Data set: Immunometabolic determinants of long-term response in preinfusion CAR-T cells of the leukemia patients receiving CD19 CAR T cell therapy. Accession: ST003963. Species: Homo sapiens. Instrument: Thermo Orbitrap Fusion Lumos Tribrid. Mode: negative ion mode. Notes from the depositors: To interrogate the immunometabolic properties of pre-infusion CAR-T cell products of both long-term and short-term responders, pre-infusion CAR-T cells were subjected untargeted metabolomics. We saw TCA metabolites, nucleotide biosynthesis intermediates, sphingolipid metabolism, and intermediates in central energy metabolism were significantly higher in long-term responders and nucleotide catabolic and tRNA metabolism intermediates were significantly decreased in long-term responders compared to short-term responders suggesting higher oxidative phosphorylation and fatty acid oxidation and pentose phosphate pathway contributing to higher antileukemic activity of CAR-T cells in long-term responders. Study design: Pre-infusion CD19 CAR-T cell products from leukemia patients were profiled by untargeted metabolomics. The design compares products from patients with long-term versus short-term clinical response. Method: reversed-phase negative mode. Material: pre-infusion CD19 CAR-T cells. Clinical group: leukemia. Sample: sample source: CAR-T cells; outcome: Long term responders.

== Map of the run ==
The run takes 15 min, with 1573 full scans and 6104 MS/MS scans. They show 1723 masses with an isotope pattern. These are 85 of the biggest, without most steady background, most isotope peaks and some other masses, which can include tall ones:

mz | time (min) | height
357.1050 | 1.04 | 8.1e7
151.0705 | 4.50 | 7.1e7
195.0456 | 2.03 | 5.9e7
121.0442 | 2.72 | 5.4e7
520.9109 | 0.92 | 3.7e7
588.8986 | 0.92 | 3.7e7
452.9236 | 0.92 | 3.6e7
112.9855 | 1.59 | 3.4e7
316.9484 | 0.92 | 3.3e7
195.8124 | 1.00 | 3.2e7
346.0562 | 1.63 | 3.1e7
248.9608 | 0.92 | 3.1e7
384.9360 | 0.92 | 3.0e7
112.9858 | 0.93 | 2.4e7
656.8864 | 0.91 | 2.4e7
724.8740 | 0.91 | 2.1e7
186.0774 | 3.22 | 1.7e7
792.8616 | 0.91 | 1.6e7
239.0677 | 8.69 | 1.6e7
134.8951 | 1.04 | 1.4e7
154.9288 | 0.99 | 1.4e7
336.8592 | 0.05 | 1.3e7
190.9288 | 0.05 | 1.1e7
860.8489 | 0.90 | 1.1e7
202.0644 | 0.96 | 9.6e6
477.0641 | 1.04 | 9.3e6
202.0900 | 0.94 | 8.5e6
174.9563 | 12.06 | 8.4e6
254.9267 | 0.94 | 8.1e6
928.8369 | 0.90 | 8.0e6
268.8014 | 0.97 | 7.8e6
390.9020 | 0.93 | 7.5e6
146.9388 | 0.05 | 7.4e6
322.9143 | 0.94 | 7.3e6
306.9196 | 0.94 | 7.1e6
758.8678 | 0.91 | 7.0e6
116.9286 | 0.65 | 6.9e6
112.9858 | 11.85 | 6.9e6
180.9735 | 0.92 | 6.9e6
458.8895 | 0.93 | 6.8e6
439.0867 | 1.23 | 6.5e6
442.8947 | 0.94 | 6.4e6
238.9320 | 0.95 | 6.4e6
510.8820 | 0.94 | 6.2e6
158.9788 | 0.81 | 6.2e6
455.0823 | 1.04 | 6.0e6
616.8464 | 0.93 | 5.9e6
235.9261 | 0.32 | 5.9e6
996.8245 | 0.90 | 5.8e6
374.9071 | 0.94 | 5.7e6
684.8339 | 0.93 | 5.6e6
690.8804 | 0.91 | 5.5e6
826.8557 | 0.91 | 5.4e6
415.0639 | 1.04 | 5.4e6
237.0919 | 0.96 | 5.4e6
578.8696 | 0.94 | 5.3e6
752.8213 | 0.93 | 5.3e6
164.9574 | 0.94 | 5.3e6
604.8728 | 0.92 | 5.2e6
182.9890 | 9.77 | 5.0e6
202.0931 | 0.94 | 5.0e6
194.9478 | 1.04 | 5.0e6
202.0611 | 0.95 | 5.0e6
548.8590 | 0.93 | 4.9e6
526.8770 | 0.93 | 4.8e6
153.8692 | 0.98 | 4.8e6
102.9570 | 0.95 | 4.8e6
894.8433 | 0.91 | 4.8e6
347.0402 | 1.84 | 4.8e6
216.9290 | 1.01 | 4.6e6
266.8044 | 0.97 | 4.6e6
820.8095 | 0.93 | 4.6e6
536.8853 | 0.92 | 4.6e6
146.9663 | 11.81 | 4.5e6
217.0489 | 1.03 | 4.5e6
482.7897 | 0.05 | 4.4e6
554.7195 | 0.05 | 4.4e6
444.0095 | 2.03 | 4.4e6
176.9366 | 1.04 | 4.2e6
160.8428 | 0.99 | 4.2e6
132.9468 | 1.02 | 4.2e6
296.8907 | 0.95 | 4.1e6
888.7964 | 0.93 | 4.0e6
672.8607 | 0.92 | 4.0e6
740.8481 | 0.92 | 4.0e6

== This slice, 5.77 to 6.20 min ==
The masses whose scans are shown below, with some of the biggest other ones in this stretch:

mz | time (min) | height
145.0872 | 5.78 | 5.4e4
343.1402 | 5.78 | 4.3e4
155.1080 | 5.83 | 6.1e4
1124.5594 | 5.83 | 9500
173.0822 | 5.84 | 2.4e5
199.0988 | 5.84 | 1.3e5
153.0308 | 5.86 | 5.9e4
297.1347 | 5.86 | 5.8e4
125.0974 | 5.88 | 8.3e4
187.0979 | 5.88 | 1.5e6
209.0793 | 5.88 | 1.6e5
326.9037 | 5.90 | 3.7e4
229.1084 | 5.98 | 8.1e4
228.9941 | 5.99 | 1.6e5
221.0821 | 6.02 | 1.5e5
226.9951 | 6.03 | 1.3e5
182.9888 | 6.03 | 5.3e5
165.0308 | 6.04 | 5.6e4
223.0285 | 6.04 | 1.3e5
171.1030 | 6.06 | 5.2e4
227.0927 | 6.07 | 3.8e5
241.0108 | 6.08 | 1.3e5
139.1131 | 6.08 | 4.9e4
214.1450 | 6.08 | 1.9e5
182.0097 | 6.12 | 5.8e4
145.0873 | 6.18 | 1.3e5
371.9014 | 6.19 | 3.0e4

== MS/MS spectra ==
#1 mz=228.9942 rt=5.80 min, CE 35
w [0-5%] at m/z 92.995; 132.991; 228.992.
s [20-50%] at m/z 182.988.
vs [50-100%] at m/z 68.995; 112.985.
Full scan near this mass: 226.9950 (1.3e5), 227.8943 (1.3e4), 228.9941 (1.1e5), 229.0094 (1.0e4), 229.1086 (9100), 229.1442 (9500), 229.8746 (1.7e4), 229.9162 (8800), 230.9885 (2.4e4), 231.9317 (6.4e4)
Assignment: The ion is C4H3F6O4-. Likely class: Organooxygen compounds.
Annotated peaks:
  228.992 precursor
  182.988 C3HF6O2-
  112.985 C2F3O2-
  68.995 CF3-

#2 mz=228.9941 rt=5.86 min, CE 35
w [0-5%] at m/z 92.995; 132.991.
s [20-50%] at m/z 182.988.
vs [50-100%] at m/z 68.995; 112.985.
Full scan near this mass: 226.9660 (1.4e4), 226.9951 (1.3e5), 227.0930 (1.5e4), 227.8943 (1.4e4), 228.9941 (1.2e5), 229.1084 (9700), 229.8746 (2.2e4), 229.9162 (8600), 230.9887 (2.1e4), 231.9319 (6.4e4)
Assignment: The ion is C4H3F6O4-. Likely class: Organooxygen compounds.
Annotated peaks:
  182.988 C3HF6O2-
  112.985 C2F3O2-
  68.995 CF3-

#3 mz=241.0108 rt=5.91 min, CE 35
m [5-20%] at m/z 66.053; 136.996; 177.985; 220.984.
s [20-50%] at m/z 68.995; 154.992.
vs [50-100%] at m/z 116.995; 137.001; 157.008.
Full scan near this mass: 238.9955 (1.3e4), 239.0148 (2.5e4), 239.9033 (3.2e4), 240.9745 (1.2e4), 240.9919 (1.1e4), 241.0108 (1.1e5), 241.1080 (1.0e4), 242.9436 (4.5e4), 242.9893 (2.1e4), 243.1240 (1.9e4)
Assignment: Ion C6H4F7O2-, likely [M-H]- of C6H5F7O2; structure open.
Annotated peaks:
  157.008 C5H2F5-
  137.001 C5HF4-
  116.995 C5F3-
  68.995 CF3-
Chance of each structure for C6H5F7O2 [M-H]-:
  0.27 3-3-FTCA, O=C(O)CCC(F)(F)C(F)(F)C(F)(F)F
  0.17 2,2,3,3,4,4,5-heptafluorohexanoic acid, CC(F)C(F)(F)C(F)(F)C(F)(F)C(=O)O
  0.08 4,5,5,5-tetrafluoro-4-(trifluoromethyl)pentanoic acid, O=C(O)CCC(F)(C(F)(F)F)C(F)(F)F
  0.04 CC(C(=O)O)C(F)(C(F)(F)F)C(F)(F)F
  0.44 something else

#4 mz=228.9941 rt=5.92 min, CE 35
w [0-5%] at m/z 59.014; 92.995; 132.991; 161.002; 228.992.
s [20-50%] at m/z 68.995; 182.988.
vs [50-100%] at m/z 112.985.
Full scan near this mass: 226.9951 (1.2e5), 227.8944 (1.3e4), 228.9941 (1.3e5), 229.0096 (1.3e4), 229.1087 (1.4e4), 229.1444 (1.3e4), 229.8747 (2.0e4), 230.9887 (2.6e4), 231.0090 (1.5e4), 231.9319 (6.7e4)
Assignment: The ion is C4H3F6O4-. Likely class: Organooxygen compounds.
Annotated peaks:
  228.992 precursor
  182.988 C3HF6O2-
  112.985 C2F3O2-
  92.995 C3F3-
  68.995 CF3-

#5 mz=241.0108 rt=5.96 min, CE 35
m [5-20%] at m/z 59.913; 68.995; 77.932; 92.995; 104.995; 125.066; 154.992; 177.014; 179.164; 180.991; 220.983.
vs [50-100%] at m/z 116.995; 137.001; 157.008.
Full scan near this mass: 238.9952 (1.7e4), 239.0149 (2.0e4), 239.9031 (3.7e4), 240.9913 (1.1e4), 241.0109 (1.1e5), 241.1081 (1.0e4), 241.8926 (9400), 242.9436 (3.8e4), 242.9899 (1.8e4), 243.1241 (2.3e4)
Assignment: The ion is C6H4F7O2-.
Annotated peaks:
  177.014 C5H3F6-
  157.008 C5H2F5-
  154.992 C5F5-
  137.001 C5HF4-
  116.995 C5F3-
  104.995 C4F3-
  92.995 C3F3-
  68.995 CF3-

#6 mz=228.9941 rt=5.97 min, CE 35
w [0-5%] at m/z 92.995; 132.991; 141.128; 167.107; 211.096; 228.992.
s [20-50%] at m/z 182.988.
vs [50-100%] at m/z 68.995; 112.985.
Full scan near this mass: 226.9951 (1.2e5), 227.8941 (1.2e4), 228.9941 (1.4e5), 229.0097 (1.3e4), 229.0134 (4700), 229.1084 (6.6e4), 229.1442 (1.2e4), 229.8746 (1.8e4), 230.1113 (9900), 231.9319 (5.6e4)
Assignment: The ion is C4H3F6O4-. Likely class: Organooxygen compounds.
Annotated peaks:
  228.992 precursor
  182.988 C3HF6O2-
  112.985 C2F3O2-
  92.995 C3F3-
  68.995 CF3-

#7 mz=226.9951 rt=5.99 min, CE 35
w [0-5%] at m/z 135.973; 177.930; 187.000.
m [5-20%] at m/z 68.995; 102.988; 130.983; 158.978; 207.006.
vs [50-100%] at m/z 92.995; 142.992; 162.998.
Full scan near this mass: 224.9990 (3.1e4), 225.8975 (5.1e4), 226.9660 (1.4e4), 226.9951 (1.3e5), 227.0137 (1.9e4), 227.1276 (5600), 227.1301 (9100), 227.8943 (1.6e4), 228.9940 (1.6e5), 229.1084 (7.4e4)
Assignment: The ion is C5H2F7O2-.
Annotated peaks:
  162.998 C4HF6-
  142.992 C4F5-
  92.995 C3F3-
  68.995 CF3-

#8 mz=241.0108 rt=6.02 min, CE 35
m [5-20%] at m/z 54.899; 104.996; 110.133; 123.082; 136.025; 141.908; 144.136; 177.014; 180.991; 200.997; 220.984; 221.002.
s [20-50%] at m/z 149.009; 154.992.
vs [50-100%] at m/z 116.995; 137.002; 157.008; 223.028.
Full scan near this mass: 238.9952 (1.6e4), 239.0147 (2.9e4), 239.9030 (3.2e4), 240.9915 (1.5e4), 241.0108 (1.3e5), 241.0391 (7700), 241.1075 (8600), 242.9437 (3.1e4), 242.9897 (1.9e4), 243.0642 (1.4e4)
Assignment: The ion is C6H4F7O2-.
Annotated peaks:
  177.014 C5H3F6-
  157.008 C5H2F5-
  137.002 C5HF4-
  116.995 C5F3-
  104.996 C4F3-

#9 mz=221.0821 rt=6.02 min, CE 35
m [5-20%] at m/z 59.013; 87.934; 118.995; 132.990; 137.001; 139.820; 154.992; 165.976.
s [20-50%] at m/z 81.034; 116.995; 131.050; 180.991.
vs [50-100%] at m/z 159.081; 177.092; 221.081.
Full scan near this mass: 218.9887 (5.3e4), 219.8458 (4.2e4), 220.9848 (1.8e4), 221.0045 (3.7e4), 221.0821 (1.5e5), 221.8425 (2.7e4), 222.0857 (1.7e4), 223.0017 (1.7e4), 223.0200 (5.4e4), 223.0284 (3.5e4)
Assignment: Ion C12H13O4-, likely [M-H]- of C12H14O4; structure open.
Annotated peaks:
  221.081 precursor
  177.092 C11H13O2-
  159.081 C11H11O-
  131.050 C9H7O-
  81.034 C5H5O-
  59.013 C2H3O2-

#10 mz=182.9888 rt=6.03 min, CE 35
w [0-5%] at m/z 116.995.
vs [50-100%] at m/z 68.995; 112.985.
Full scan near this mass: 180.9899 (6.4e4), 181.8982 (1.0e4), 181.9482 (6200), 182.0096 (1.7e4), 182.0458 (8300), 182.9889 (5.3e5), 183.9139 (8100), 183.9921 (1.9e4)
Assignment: The ion is C3HF6O2-.
Annotated peaks:
  112.985 C2F3O2-
  68.995 CF3-

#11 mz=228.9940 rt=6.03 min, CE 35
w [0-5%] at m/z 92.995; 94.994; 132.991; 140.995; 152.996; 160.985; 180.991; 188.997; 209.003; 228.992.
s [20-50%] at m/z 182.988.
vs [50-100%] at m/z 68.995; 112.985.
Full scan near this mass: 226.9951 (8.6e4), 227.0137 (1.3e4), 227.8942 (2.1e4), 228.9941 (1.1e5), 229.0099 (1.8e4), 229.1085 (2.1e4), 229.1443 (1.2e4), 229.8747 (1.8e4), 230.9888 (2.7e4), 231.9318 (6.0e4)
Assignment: The ion is C4H3F6O4-. Likely class: Organooxygen compounds.
Annotated peaks:
  228.992 precursor
  182.988 C3HF6O2-
  112.985 C2F3O2-
  92.995 C3F3-
  68.995 CF3-

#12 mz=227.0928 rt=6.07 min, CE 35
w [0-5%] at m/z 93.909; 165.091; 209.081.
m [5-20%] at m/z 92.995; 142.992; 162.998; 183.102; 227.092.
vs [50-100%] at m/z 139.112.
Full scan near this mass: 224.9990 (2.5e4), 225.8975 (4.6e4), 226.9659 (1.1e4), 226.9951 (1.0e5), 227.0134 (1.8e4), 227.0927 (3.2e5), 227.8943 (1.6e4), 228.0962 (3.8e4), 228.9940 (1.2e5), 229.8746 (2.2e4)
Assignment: Ion C11H15O5-, likely [M-H]- of C11H16O5; structure open.
Annotated peaks:
  227.092 precursor
  183.102 C10H15O3-
  139.112 C9H15O-
Chance of each structure for C11H16O5 [M-H]-:
  0.07 CC1=CC(=O)OC1(O)CCC(C)CC(=O)O
  0.93 something else

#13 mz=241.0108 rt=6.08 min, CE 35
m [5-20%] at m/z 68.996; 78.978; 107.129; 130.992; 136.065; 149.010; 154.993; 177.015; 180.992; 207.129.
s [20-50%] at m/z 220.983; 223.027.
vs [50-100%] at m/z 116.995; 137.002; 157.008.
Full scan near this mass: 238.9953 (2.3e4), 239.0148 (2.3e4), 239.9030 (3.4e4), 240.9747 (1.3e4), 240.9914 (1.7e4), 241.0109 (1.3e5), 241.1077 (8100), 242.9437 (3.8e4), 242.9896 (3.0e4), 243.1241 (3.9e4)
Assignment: The ion is C6H4F7O2-.
Annotated peaks:
  177.015 C5H3F6-
  157.008 C5H2F5-
  137.002 C5HF4-
  116.995 C5F3-
  68.996 CF3-

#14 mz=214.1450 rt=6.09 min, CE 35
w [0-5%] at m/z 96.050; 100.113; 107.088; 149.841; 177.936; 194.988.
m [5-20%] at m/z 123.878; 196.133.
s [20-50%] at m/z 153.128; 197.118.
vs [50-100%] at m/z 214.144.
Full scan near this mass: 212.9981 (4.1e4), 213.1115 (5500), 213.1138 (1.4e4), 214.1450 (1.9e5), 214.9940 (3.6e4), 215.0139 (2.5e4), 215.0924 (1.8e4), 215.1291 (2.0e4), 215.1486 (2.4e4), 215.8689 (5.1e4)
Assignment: Ion C11H20NO3-, likely [M-H]- of C11H21NO3; structure open. Likely class: Fatty Acyls.
Annotated peaks:
  214.144 precursor
  197.118 C11H17O3-
  196.133 C11H18NO2-
  153.128 C10H17O-
  100.113 C6H14N-
Chance of each structure for C11H21NO3 [M-H]-:
  0.15 11-amino-11-oxoundecanoic acid, NC(=O)CCCCCCCCCC(=O)O (in silico)
  0.85 something else

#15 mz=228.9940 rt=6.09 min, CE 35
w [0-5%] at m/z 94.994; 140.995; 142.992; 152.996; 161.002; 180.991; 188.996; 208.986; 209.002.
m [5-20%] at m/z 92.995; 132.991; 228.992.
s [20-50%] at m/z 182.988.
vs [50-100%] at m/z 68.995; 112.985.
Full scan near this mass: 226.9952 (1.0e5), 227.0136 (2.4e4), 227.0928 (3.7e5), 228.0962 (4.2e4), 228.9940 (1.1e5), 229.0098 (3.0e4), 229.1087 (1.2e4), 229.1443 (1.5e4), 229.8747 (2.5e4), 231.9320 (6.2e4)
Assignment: The ion is C4H3F6O4-. Likely class: Organooxygen compounds.
Annotated peaks:
  228.992 precursor
  182.988 C3HF6O2-
  132.991 C2HF4O2-
  112.985 C2F3O2-
  92.995 C3F3-
  68.995 CF3-

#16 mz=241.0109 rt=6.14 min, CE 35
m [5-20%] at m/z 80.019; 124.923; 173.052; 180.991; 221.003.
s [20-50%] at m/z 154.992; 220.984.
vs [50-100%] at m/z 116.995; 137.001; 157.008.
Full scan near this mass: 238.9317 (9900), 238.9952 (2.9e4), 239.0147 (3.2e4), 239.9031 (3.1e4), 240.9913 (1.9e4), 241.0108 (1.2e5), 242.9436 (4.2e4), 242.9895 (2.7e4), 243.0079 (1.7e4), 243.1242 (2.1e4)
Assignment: The ion is C6H4F7O2-.
Annotated peaks:
  221.003 C6H3F6O2-
  157.008 C5H2F5-
  137.001 C5HF4-
  116.995 C5F3-

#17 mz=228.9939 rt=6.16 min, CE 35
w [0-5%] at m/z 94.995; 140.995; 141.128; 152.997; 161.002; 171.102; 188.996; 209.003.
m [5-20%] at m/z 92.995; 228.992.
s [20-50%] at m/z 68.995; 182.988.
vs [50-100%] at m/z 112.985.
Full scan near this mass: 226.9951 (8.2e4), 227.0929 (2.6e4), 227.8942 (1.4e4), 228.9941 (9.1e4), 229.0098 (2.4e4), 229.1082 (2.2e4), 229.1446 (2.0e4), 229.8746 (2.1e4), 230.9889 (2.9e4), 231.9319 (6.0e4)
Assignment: The ion is C4H3F6O4-. Likely class: Organooxygen compounds.
Annotated peaks:
  228.992 precursor
  182.988 C3HF6O2-
  112.985 C2F3O2-
  92.995 C3F3-
  68.995 CF3-

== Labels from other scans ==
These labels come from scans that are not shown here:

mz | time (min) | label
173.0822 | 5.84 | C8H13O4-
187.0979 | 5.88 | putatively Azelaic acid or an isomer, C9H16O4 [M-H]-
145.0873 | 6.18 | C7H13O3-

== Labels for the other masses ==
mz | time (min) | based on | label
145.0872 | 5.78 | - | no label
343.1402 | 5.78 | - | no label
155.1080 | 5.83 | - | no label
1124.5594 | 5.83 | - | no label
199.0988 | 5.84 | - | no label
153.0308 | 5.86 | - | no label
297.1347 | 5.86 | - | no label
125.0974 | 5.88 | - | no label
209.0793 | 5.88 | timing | probably [M+Na-2H]- of the molecule that gives 187.0979 (putatively Azelaic acid or an isomer)
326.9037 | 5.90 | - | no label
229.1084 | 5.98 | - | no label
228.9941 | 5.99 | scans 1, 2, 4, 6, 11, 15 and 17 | C4H3F6O4-
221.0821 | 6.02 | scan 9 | probably C12H14O4 [M-H]-
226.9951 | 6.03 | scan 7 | C5H2F7O2-
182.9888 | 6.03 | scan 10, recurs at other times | C3HF6O2- (perhaps background, or a peak's tail)
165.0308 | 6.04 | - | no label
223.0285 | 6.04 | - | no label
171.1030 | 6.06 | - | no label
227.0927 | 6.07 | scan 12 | probably C11H16O5 [M-H]-
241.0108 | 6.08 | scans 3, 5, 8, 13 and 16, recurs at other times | probably C6H5F7O2 [M-H]- (perhaps background, or a peak's tail)
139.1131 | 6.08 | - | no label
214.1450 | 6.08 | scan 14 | probably C11H21NO3 [M-H]-
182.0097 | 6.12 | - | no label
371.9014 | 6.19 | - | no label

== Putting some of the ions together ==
- At 5.88 min, 2 masses probably come from one molecule, putatively Azelaic acid or an isomer (C9H16O4): 187.0979 [M-H]- and 209.0793 [M+Na-2H]-.